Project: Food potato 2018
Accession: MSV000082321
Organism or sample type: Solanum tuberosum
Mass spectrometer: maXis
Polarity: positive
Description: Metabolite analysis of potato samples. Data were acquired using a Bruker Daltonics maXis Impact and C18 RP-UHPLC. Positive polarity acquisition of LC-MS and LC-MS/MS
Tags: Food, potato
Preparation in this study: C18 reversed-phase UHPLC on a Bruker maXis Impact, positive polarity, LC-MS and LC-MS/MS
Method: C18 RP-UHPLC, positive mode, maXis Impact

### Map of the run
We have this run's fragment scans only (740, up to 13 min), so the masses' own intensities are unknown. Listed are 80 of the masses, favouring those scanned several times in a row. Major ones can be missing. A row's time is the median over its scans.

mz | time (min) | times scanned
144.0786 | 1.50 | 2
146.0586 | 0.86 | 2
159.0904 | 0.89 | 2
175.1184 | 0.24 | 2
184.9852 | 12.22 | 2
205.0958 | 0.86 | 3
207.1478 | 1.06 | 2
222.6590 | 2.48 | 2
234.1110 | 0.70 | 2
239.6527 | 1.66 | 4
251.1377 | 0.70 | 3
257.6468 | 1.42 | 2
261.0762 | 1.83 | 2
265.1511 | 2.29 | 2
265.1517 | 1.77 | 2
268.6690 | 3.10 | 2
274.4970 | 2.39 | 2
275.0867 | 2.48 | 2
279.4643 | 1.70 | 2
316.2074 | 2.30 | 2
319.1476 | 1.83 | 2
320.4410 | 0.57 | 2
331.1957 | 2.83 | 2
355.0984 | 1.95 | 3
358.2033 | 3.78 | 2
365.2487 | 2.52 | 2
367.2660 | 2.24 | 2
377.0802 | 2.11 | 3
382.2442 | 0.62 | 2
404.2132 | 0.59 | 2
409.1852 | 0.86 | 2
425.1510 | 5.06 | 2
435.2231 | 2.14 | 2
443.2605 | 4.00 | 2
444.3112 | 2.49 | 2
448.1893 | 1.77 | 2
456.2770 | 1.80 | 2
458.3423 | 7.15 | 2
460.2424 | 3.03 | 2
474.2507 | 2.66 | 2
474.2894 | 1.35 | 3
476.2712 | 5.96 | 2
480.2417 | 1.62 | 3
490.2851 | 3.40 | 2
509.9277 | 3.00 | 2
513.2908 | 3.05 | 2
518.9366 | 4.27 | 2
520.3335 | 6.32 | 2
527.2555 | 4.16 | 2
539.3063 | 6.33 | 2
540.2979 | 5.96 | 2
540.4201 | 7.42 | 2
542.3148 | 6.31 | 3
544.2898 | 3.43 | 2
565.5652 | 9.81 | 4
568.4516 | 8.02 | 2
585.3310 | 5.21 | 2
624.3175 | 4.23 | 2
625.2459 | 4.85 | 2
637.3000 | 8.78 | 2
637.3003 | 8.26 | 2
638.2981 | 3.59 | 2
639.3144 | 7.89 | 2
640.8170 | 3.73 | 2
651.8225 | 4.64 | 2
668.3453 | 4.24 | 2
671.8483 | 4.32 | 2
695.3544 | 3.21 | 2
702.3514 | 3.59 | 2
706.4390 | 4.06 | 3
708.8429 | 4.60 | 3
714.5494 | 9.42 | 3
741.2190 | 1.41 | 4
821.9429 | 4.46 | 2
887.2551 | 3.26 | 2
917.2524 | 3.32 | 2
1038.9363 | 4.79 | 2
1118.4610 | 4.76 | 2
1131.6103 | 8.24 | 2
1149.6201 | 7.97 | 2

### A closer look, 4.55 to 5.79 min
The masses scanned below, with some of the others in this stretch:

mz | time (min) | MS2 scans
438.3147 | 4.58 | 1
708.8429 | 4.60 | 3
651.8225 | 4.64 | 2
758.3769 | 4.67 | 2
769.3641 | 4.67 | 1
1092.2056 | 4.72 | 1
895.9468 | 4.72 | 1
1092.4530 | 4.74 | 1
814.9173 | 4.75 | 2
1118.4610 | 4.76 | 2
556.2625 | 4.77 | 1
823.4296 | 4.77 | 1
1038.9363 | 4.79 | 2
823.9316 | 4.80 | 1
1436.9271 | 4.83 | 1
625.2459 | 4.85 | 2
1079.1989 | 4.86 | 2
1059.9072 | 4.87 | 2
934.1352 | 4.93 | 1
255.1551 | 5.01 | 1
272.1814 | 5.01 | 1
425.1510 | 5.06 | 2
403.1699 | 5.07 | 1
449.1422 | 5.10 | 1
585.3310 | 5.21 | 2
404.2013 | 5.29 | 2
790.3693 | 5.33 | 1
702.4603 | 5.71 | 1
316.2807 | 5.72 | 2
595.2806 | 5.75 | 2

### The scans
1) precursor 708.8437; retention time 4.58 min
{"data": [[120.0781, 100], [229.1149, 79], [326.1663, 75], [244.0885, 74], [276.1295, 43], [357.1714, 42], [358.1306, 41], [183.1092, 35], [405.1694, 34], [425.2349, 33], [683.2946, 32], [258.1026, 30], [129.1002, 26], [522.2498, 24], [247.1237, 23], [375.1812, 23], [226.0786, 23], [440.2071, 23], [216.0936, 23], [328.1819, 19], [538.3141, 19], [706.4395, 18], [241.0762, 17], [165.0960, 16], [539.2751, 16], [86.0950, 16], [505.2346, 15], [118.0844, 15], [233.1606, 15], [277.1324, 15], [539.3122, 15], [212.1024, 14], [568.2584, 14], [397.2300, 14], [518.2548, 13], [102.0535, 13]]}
Small ions: 118.0844 C5H12NO2+, 102.0535 C4H8NO2+, 86.0950 C5H12N+. No confident formula. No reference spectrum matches.

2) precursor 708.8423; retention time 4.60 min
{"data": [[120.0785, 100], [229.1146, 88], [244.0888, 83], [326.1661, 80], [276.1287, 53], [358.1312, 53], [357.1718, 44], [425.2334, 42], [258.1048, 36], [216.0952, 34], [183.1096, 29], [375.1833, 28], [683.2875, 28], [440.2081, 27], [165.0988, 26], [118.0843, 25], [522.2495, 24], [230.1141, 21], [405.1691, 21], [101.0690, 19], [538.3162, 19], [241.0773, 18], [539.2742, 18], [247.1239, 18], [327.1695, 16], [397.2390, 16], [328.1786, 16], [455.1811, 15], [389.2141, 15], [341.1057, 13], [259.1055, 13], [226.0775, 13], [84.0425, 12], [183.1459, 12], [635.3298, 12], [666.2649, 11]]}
Small ions: 118.0843 C5H12NO2+, 101.0690 C4H9N2O+. No confident formula. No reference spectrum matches.

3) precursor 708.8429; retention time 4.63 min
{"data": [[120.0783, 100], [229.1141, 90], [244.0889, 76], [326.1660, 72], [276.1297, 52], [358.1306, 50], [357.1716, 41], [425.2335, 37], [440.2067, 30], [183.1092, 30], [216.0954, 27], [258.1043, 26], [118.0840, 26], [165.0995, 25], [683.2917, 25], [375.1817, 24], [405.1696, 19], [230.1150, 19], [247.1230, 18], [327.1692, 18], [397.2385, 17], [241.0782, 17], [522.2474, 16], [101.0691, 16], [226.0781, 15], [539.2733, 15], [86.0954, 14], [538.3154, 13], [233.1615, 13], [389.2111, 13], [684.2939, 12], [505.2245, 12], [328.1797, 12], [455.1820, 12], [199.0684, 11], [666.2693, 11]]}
Small ions: 118.0840 C5H12NO2+, 101.0691 C4H9N2O+, 86.0954 C5H12N+. No confident formula. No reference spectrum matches.

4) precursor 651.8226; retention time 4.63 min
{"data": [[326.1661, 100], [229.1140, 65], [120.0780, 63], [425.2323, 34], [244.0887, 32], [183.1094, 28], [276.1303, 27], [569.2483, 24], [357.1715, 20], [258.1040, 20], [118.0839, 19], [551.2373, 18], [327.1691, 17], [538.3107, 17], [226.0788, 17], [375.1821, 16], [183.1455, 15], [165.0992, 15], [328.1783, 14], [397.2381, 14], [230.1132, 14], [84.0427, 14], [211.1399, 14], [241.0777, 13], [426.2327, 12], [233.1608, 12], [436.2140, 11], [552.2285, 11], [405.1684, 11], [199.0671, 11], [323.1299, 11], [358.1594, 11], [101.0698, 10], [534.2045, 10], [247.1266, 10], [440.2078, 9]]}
Small ions: 118.0839 C5H12NO2+, 101.0698 C4H9N2O+. No confident formula. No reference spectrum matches.

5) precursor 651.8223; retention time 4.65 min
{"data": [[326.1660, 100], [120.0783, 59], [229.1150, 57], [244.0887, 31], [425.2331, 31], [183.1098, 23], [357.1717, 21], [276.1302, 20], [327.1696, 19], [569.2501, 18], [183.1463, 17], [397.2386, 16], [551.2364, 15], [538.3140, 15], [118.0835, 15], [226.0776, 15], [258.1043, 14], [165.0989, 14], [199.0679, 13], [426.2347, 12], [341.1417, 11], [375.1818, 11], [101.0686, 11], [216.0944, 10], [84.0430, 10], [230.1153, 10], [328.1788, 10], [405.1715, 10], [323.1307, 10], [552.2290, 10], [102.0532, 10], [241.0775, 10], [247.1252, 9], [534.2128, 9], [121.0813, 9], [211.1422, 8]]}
Small ions: 102.0532 C4H8NO2+, 101.0686 C4H9N2O+. No confident formula. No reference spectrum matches.

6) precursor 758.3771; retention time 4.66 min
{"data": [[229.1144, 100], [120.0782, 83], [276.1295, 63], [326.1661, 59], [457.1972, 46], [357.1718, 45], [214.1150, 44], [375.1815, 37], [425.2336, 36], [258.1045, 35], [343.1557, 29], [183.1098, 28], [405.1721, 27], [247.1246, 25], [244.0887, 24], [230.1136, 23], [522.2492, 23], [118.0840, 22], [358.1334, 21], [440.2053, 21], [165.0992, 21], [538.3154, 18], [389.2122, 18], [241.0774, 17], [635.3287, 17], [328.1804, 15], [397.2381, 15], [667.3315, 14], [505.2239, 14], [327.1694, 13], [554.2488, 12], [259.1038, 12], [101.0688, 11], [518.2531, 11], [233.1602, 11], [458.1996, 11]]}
Small ions: 118.0840 C5H12NO2+, 101.0688 C4H9N2O+. No confident formula. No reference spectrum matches.

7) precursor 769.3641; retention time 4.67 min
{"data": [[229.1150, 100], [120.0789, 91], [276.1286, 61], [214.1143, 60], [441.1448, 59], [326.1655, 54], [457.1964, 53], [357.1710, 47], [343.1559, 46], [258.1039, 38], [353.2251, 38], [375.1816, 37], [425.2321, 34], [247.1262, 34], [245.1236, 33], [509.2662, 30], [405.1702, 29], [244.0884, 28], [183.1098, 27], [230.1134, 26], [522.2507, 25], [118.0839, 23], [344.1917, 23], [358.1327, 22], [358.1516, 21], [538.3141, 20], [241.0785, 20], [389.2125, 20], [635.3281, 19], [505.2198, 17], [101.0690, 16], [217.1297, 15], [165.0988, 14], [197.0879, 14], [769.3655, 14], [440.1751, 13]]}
Small ions: 118.0839 C5H12NO2+, 101.0690 C4H9N2O+. No confident formula. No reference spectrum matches.

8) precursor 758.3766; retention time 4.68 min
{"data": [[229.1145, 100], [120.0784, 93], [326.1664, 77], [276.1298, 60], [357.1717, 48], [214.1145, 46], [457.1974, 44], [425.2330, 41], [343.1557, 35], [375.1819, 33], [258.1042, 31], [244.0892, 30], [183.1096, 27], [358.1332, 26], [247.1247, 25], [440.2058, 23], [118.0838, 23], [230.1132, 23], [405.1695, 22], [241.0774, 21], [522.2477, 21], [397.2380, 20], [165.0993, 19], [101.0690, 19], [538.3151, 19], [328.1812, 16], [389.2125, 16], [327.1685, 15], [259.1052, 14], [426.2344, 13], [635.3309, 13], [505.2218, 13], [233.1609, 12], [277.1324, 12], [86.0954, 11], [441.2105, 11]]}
Small ions: 118.0838 C5H12NO2+, 101.0690 C4H9N2O+, 86.0954 C5H12N+. No confident formula. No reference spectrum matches.

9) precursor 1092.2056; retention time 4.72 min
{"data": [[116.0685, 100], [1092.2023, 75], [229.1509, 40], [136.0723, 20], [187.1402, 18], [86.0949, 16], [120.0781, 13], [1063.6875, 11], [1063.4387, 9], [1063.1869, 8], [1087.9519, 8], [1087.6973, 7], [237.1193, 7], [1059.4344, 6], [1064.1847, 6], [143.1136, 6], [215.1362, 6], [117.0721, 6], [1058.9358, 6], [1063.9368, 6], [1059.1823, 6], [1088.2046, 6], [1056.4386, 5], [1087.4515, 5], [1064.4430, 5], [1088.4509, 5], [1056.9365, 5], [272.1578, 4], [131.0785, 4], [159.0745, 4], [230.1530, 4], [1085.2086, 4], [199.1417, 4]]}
Small ions: 116.0685 C5H10NO2+, 86.0949 C5H12N+. No confident formula. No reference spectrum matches.

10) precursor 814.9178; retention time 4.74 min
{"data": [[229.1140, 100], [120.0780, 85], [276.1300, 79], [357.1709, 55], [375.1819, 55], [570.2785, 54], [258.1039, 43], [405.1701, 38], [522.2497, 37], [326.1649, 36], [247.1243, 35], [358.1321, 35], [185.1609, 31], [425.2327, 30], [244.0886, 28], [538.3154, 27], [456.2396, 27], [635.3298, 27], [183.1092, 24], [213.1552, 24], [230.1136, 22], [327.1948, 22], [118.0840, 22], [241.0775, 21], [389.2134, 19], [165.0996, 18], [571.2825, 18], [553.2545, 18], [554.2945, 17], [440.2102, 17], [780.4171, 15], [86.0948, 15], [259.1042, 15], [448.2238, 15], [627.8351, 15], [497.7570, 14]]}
Small ions: 118.0840 C5H12NO2+, 86.0948 C5H12N+. No confident formula. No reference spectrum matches.

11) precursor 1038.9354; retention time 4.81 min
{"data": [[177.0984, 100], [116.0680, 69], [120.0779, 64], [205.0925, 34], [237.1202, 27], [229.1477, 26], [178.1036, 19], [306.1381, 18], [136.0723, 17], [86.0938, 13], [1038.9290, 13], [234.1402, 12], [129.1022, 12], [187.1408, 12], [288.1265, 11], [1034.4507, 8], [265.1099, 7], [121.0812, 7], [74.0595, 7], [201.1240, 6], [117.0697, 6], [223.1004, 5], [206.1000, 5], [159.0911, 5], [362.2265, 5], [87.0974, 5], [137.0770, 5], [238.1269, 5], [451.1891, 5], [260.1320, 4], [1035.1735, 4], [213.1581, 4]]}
Small ions: 74.0595 C3H8NO+. No confident formula. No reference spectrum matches.

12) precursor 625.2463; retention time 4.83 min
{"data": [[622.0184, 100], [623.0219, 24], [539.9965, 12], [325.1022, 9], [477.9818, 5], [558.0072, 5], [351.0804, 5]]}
The ion is C36H37N2O8+. This scan alone may not settle the call. Some main peaks are unassigned, so the spectrum may be mixed.

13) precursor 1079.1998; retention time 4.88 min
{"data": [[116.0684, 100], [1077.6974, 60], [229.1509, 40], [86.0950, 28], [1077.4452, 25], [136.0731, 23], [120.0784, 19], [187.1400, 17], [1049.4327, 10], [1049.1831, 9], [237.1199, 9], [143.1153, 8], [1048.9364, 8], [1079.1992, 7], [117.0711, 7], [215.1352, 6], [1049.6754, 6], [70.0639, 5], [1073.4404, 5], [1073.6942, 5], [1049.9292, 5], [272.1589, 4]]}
Small ions: 116.0684 C5H10NO2+, 86.0950 C5H12N+, 70.0639 C4H8N+. No confident formula. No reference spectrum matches.

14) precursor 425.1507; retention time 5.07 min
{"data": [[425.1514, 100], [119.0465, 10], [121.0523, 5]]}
Likely formula C22H26O7 ([M+Na]+, ion C22H26NaO7+). Another ion of the same compound would help confirm this. Estimated probability 0.85.
Peak assignments:
  119.0465 = C6H8NaO+
  425.1514 = C22H26NaO7+ precursor

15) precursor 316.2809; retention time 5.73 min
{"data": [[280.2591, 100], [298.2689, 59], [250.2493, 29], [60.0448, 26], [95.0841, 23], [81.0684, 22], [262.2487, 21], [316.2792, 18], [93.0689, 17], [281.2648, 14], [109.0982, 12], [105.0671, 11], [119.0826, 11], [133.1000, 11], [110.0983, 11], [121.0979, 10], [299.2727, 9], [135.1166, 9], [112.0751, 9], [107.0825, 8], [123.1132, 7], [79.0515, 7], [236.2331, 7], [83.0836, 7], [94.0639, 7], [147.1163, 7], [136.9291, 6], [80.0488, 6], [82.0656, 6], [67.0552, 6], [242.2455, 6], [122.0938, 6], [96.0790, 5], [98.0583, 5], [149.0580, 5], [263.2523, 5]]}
Tentative composition C18H38NO3+. Estimated probability 0.79.
Peak assignments:
  60.0448 = C2H6NO+
  80.0488 = C5H6N+
  81.0684 = C6H9+
  82.0656 = C5H8N+
  83.0836 = C6H11+
  93.0689 = C7H9+
  94.0639 = C6H8N+
  95.0841 = C7H11+
  96.0790 = C6H10N+
  98.0583 = C5H8NO+
  112.0751 = C6H10NO+
  133.1000 = C10H13+
  135.1166 = C10H15+
  147.1163 = C11H15+
  236.2331 = C16H30N+
  242.2455 = C15H32NO+ loss of C3H6O2
  250.2493 = C17H32N+
  262.2487 = C18H32N+ loss of 3 H2O
  280.2591 = C18H34NO+ loss of 2 H2O
  298.2689 = C18H36NO2+ loss of H2O
  316.2792 = C18H38NO3+ precursor

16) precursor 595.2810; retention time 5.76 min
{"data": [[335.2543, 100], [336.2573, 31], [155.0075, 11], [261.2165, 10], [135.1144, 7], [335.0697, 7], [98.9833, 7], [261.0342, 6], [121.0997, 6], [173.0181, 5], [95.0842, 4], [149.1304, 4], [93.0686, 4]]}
Probably LPI 18:3, C27H47O12P, as [M+H]+. Estimated probability 0.78.
Peak assignments:
  93.0686 = C7H9+
  95.0842 = C7H11+
  98.9833 = H4O4P+
  121.0997 = C9H13+
  135.1144 = C10H15+
  149.1304 = C11H17+
  173.0181 = C3H10O6P+
  261.0342 = C6H14O9P+
  335.0697 = C9H20O11P+
  335.2543 = C21H35O3+

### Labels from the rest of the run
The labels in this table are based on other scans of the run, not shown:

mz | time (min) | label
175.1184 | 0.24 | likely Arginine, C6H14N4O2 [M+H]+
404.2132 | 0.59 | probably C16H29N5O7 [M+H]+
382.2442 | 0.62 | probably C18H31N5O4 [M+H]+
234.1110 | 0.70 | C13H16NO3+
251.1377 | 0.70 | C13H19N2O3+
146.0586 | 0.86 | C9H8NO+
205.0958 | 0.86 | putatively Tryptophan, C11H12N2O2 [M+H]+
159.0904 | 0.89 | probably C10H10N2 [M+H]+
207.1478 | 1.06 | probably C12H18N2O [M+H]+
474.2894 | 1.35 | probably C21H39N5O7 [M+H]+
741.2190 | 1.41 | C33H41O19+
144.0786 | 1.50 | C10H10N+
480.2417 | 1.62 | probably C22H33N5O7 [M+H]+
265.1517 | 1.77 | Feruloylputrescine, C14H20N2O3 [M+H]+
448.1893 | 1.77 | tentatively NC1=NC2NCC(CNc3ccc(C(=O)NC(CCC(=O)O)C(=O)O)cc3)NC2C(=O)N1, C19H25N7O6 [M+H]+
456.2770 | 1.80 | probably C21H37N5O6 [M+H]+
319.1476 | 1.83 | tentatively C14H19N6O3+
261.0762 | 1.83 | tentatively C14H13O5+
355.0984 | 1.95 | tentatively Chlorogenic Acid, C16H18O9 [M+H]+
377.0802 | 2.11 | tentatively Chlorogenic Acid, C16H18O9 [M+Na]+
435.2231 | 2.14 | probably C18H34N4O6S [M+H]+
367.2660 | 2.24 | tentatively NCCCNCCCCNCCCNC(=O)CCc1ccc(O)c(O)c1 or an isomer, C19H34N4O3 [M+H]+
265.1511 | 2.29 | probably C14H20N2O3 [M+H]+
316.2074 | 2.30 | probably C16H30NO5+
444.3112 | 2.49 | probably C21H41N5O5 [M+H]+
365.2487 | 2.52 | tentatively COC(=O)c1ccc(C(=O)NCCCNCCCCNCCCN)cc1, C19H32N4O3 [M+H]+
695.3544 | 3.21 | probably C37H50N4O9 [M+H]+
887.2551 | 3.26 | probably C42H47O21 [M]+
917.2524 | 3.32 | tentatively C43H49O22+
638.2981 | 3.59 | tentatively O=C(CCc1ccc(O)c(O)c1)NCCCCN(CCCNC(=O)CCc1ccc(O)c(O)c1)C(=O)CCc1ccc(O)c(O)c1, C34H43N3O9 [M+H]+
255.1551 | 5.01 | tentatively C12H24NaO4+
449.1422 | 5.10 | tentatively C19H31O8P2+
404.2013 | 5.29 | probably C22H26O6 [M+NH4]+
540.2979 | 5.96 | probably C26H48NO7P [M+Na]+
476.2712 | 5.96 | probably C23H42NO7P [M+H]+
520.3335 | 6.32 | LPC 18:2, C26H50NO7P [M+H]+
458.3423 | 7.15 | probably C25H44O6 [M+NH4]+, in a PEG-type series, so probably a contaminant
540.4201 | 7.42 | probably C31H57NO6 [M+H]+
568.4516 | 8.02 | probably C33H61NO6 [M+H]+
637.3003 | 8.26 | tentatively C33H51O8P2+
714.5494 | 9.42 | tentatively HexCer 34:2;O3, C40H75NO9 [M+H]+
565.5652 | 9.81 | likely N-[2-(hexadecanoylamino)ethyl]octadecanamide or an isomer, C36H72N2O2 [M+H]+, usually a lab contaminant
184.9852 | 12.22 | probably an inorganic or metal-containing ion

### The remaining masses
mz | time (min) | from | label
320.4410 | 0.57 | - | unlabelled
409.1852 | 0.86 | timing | probably [2M+H]+ of the molecule that gives 205.0958 (putatively Tryptophan)
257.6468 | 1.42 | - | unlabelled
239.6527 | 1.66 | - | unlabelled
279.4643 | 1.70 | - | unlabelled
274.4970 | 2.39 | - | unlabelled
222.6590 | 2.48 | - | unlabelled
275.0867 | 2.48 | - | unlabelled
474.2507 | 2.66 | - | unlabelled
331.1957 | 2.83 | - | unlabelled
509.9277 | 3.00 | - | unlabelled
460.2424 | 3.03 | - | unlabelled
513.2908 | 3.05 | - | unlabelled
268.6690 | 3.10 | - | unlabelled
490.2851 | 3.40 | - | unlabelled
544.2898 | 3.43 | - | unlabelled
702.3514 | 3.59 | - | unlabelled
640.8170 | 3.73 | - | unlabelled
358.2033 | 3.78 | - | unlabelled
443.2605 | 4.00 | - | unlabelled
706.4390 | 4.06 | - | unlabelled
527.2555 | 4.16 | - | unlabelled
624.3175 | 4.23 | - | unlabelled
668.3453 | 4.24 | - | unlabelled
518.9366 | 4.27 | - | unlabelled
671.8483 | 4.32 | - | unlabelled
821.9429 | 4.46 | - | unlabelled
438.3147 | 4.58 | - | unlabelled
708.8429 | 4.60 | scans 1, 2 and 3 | unlabelled
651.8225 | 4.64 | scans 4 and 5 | unlabelled
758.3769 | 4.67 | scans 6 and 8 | unlabelled
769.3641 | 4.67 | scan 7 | unlabelled
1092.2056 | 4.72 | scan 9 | unlabelled
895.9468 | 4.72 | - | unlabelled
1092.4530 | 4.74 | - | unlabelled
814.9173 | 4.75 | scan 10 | unlabelled
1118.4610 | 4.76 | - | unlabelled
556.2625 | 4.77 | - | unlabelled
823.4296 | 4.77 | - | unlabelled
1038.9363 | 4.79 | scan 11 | unlabelled
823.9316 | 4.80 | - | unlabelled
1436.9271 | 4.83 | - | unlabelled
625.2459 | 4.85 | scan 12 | probably C36H37N2O8+ (the spectrum may be mixed)
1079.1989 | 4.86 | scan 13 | unlabelled
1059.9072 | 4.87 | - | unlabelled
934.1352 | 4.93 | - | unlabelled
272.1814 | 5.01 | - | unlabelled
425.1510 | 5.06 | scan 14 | probably C22H26O7 [M+Na]+
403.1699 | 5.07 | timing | probably [M+H]+ of the molecule that gives 425.1510 (C22H26O7)
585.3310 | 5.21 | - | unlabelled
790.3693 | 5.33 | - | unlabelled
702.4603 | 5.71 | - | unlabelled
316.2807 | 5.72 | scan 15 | tentatively C18H38NO3+
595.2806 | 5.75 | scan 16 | likely LPI 18:3, C27H47O12P [M+H]+
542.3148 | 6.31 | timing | probably [M+Na]+ of the molecule that gives 520.3335 (LPC 18:2)
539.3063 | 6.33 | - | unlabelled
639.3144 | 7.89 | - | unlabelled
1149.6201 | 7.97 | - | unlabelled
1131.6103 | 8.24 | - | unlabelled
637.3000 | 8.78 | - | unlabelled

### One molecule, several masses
- At 0.86 min, 2 masses probably come from one molecule, putatively Tryptophan (C11H12N2O2): 205.0958 [M+H]+ and 409.1852 [2M+H]+.
- At 5.06 min, 2 masses probably come from one molecule, C22H26O7: 425.1510 [M+Na]+ and 403.1699 [M+H]+.
- At 6.32 min, 2 masses probably come from one molecule, LPC 18:2 (C26H50NO7P): 520.3335 [M+H]+ and 542.3148 [M+Na]+.